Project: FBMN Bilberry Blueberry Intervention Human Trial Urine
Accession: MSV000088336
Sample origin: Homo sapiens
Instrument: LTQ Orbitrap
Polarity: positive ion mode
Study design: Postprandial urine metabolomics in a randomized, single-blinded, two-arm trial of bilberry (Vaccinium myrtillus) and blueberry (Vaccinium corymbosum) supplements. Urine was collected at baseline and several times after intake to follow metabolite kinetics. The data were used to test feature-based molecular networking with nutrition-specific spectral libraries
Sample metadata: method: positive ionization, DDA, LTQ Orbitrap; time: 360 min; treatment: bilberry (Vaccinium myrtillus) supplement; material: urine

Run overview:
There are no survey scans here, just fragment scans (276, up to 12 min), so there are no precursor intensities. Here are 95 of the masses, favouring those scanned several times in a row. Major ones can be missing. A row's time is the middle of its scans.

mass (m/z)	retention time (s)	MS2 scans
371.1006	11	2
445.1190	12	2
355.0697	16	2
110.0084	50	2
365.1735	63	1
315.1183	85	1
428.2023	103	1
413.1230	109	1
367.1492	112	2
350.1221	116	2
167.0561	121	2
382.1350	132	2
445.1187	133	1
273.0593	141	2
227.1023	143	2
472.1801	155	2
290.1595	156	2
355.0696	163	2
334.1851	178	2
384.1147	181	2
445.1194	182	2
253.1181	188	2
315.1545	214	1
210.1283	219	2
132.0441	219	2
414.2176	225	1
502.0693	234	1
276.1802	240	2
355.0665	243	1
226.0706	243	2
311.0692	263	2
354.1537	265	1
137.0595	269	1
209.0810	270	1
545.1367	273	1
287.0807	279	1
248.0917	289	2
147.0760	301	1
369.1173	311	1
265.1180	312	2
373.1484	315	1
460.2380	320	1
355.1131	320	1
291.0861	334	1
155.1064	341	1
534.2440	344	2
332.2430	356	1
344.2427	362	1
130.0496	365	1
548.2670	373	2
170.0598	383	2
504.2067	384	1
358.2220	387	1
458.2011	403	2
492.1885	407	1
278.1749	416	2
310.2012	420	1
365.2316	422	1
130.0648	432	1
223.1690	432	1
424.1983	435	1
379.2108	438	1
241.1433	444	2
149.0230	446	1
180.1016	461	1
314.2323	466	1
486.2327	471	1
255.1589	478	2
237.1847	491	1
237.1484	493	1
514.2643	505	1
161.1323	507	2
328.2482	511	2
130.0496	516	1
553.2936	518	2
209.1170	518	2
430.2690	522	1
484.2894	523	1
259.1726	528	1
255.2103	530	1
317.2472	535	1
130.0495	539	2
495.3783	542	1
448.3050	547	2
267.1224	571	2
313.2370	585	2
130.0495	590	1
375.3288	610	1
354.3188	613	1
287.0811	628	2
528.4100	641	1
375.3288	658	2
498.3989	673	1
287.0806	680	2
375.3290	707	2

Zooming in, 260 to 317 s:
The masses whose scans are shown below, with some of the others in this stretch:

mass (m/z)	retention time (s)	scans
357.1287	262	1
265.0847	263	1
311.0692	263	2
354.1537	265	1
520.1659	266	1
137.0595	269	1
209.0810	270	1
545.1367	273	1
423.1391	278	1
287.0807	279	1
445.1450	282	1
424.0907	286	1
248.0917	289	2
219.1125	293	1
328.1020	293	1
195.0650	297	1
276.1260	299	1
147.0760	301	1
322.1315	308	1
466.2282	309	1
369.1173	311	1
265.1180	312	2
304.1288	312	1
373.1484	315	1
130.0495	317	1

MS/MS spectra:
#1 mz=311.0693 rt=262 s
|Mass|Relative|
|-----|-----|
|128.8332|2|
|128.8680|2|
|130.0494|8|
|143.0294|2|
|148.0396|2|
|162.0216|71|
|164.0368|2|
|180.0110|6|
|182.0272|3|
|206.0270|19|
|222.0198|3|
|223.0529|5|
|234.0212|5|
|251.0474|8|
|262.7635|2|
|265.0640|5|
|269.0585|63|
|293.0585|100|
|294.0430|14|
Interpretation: C13H15N2O5S+; most likely C13H14N2O5S as [M+H]+. No structure assigned. Class: Carboxylic acids and derivatives.

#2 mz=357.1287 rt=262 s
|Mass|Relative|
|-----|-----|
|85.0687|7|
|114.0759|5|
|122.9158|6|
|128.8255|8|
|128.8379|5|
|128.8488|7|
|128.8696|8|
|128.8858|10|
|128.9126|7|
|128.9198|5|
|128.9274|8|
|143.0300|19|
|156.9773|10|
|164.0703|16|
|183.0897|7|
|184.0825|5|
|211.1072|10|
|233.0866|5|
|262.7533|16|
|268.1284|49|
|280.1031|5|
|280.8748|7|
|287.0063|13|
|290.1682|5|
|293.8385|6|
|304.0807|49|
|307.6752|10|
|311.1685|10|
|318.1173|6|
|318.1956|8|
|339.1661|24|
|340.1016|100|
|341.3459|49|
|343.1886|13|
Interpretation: Mass differences fit NH3 to 340.1016. Ion formula probably C15H21N2O8+.

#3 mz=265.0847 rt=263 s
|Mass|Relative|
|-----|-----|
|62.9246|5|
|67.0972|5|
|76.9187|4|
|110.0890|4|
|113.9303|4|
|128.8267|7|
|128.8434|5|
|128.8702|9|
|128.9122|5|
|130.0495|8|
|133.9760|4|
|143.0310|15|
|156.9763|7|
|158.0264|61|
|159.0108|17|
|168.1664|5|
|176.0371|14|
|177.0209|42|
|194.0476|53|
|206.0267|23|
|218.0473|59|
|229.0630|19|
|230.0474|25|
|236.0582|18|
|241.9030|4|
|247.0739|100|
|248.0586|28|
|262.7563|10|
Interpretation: Mass differences fit NH3 to 248.0586, H2O to 247.0739, H2O + NH3 to 230.0474, 2 H2O to 229.0630. Ion formula probably C9H17N2O5S+.

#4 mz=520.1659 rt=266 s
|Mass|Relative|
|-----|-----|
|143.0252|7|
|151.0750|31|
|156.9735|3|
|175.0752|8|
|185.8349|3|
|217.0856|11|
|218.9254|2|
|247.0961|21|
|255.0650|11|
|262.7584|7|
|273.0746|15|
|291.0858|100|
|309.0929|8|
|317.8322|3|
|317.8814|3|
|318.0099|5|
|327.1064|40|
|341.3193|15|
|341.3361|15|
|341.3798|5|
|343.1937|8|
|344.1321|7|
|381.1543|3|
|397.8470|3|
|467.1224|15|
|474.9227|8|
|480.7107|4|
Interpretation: C21H30NO14+; most likely C21H26O14 as [M+NH4]+. No structure assigned.

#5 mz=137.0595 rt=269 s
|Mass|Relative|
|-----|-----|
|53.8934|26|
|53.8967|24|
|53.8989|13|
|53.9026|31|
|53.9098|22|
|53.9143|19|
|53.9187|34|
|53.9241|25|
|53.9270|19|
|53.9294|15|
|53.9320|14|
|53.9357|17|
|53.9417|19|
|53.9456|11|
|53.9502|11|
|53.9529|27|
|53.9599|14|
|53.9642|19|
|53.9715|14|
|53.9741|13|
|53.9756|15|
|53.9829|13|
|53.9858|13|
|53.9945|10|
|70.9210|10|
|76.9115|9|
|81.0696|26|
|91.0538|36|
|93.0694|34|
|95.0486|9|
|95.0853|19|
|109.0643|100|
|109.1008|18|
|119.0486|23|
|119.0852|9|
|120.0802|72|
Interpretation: Mass differences fit H2O to 119.0486, CO to 109.0643, CO2 to 93.0694, CH2O2 to 91.0538. No confident formula. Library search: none.

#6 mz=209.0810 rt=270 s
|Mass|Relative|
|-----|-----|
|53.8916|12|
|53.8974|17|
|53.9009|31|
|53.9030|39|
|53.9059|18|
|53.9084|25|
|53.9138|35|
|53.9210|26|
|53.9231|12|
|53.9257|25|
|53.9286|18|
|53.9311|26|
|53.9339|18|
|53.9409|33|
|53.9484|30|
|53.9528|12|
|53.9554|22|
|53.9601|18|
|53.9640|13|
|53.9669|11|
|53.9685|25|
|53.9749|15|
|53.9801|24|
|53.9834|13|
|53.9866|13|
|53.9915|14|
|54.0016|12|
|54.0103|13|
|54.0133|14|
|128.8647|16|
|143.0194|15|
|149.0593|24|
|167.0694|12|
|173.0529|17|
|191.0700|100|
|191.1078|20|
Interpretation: Mass differences fit H2O to 191.0700, C2H2O to 167.0694, C2H4O2 to 149.0593. Ion formula probably C11H13O4+. Some main peaks are unassigned, so the spectrum may be mixed.

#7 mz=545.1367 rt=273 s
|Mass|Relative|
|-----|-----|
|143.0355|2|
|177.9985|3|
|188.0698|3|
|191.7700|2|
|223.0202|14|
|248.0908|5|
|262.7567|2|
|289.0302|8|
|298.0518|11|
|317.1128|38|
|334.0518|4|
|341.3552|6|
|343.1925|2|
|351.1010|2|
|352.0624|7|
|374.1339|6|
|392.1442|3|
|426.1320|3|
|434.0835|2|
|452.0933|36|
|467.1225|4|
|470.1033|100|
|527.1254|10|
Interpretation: Mass differences fit H2O to 527.1254, C2H5NO2 to 470.1033. C21H29N4O9S2+; most likely C21H28N4O9S2 as [M+H]+. No structure assigned.
Structure candidates for C21H28N4O9S2 [M+H]+, most likely first: NC(CSSCC(NC(=O)CCC(NC(=O)Cc1ccccc1)C(=O)O)C(=O)NCC(=O)O)C(=O)O (in silico) 17%; none of these 83%

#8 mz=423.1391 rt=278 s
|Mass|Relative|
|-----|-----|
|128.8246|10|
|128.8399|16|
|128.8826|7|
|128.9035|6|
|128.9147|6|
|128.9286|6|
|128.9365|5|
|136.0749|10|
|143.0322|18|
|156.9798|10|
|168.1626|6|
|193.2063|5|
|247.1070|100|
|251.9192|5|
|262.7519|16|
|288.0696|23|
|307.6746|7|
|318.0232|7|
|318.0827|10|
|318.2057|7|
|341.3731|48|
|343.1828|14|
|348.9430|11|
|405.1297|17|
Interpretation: Mass differences fit SO3 to 343.1828, C6H8O6 to 247.1070. No confident formula. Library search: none.

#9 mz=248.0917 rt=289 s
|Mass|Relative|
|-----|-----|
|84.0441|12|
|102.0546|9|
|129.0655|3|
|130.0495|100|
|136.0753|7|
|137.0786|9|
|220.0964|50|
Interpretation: Mass differences fit CO to 220.0964. Likely N-Phenylacetylglutamic acid, O=C(O)CCC(NC(=O)Cc1ccccc1)C(=O)O (C13H15NO5, [M+H-H2O]+).
Structure candidates for C13H15NO5 [M+H-H2O]+, most likely first: N-Phenylacetylglutamic acid, O=C(O)CCC(NC(=O)Cc1ccccc1)C(=O)O 70%; none of these 30%

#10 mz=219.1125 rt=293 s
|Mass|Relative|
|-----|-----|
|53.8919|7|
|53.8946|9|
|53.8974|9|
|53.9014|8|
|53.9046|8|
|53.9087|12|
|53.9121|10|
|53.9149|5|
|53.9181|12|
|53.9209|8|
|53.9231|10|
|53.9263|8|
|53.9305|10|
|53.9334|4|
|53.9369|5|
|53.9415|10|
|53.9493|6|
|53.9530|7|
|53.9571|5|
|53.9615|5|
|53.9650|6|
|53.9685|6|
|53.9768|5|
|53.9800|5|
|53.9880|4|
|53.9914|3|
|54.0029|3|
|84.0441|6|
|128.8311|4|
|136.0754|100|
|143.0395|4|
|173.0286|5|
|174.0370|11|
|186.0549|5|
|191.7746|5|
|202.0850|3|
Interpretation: Ion formula probably C12H15N2O2+.

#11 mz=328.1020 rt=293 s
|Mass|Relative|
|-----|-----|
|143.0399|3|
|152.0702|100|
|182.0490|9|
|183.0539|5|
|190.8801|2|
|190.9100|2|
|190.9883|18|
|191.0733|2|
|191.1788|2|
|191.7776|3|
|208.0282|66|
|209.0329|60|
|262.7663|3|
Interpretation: Mass differences fit C6H8O6 to 152.0702. Composition C14H18NO8+; not identified further. This scan alone may not settle the call.

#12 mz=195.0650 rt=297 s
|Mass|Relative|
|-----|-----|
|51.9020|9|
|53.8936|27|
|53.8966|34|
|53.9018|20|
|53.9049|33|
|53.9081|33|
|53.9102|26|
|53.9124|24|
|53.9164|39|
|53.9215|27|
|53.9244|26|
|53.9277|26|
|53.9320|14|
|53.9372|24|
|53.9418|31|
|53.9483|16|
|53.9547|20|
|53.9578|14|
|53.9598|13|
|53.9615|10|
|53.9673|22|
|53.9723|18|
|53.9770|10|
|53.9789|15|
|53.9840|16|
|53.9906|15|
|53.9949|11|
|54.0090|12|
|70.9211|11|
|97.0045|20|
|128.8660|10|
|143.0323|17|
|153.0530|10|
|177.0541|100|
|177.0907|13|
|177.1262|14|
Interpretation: Mass differences fit H2O to 177.0541. Composition C10H11O4+; not identified further. Some main peaks are unassigned, so the spectrum may be mixed.

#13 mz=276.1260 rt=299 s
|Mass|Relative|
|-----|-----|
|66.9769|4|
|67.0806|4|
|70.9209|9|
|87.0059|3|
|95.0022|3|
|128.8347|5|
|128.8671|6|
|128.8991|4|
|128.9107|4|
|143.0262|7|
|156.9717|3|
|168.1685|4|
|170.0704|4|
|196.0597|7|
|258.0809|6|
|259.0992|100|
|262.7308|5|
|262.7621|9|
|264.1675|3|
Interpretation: Mass differences fit NH3 to 259.0992. Ion formula probably C12H22NO4S+. This scan alone may not settle the call.

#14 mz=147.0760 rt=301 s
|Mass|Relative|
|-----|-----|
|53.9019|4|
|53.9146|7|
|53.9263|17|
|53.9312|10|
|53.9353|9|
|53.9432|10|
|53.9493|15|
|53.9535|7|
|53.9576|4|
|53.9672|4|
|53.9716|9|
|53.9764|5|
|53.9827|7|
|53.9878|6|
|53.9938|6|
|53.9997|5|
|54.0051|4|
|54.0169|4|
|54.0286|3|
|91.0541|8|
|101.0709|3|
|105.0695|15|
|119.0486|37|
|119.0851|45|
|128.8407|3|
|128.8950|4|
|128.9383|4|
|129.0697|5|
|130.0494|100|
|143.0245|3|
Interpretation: Mass differences fit NH3 to 130.0494. Ion formula probably C5H11N2O3+. Some main peaks are unassigned, so the spectrum may be mixed.

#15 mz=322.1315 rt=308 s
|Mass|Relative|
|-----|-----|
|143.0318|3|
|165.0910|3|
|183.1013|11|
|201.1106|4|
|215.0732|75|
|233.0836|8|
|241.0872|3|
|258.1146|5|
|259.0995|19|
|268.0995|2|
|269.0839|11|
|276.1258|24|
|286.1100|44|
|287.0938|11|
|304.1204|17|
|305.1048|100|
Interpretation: C13H24NO6S+; most likely C13H23NO6S as [M+H]+. No structure assigned.

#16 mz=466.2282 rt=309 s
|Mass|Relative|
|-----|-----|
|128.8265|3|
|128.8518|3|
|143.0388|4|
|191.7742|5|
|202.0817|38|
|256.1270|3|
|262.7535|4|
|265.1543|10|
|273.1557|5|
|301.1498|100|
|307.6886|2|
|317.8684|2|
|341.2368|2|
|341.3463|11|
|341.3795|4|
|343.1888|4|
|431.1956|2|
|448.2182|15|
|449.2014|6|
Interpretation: C21H32N5O7+; most likely C21H31N5O7 as [M+H]+. No structure assigned.

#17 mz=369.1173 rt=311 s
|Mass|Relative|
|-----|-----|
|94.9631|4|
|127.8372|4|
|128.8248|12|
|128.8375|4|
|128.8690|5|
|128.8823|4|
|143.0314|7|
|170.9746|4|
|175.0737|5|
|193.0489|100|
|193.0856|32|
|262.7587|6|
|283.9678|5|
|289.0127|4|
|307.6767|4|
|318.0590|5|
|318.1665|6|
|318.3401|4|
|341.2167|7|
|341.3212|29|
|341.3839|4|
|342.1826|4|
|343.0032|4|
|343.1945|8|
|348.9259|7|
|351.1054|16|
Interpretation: Mass differences fit H2O to 351.1054, C6H8O6 to 193.0856. Ion formula probably C17H21O9+.

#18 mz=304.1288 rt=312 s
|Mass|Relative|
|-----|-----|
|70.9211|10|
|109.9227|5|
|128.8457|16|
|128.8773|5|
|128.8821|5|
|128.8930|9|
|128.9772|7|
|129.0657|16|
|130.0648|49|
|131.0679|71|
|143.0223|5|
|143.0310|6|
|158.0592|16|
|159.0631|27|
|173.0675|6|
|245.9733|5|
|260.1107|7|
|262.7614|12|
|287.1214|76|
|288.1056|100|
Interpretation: Composition C15H18N3O4+; not identified further. This scan alone may not settle the call. Some main peaks are unassigned, so the spectrum may be mixed.

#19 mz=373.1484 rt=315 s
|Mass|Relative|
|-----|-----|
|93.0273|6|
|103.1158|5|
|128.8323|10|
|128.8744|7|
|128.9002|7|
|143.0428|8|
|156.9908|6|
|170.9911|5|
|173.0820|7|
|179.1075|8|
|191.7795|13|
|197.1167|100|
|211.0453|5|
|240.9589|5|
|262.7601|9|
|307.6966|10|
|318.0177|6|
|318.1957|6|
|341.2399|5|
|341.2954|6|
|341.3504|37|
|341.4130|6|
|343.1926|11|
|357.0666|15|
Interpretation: Mass differences fit C6H8O6 to 197.1167. Ion formula probably C17H25O9+.
Structure candidates for C17H24O9 [M+H]+, most likely first: Glycosylatelactone A, CCc1c(OC2OC(C(=O)O)C(O)C(O)C2O)cc(C(C)CC)oc1=O 14%; none of these 86%

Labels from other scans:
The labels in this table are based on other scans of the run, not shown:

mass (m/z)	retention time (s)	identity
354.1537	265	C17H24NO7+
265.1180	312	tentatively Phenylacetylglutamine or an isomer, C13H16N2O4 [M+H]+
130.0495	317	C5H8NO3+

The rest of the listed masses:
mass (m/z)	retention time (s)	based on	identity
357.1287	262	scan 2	tentatively C15H21N2O8+
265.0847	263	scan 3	tentatively C9H17N2O5S+
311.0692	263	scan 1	probably C13H14N2O5S [M+H]+
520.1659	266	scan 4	probably C21H26O14 [M+NH4]+
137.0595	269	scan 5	unlabelled
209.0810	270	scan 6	tentatively C11H13O4+ (the spectrum may be mixed)
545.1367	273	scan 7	probably C21H28N4O9S2 [M+H]+
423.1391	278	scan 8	unlabelled
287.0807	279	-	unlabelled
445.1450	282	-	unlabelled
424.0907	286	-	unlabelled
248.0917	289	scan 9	likely N-Phenylacetylglutamic acid, C13H15NO5 [M+H-H2O]+
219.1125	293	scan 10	tentatively C12H15N2O2+
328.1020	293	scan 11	probably C14H18NO8+
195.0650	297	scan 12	probably C10H11O4+ (the spectrum may be mixed)
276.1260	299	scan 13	tentatively C12H22NO4S+
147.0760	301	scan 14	tentatively C5H11N2O3+ (the spectrum may be mixed)
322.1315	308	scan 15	probably C13H23NO6S [M+H]+
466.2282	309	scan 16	probably C21H31N5O7 [M+H]+
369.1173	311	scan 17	tentatively C17H21O9+
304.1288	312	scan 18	probably C15H18N3O4+ (the spectrum may be mixed)
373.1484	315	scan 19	tentatively C17H25O9+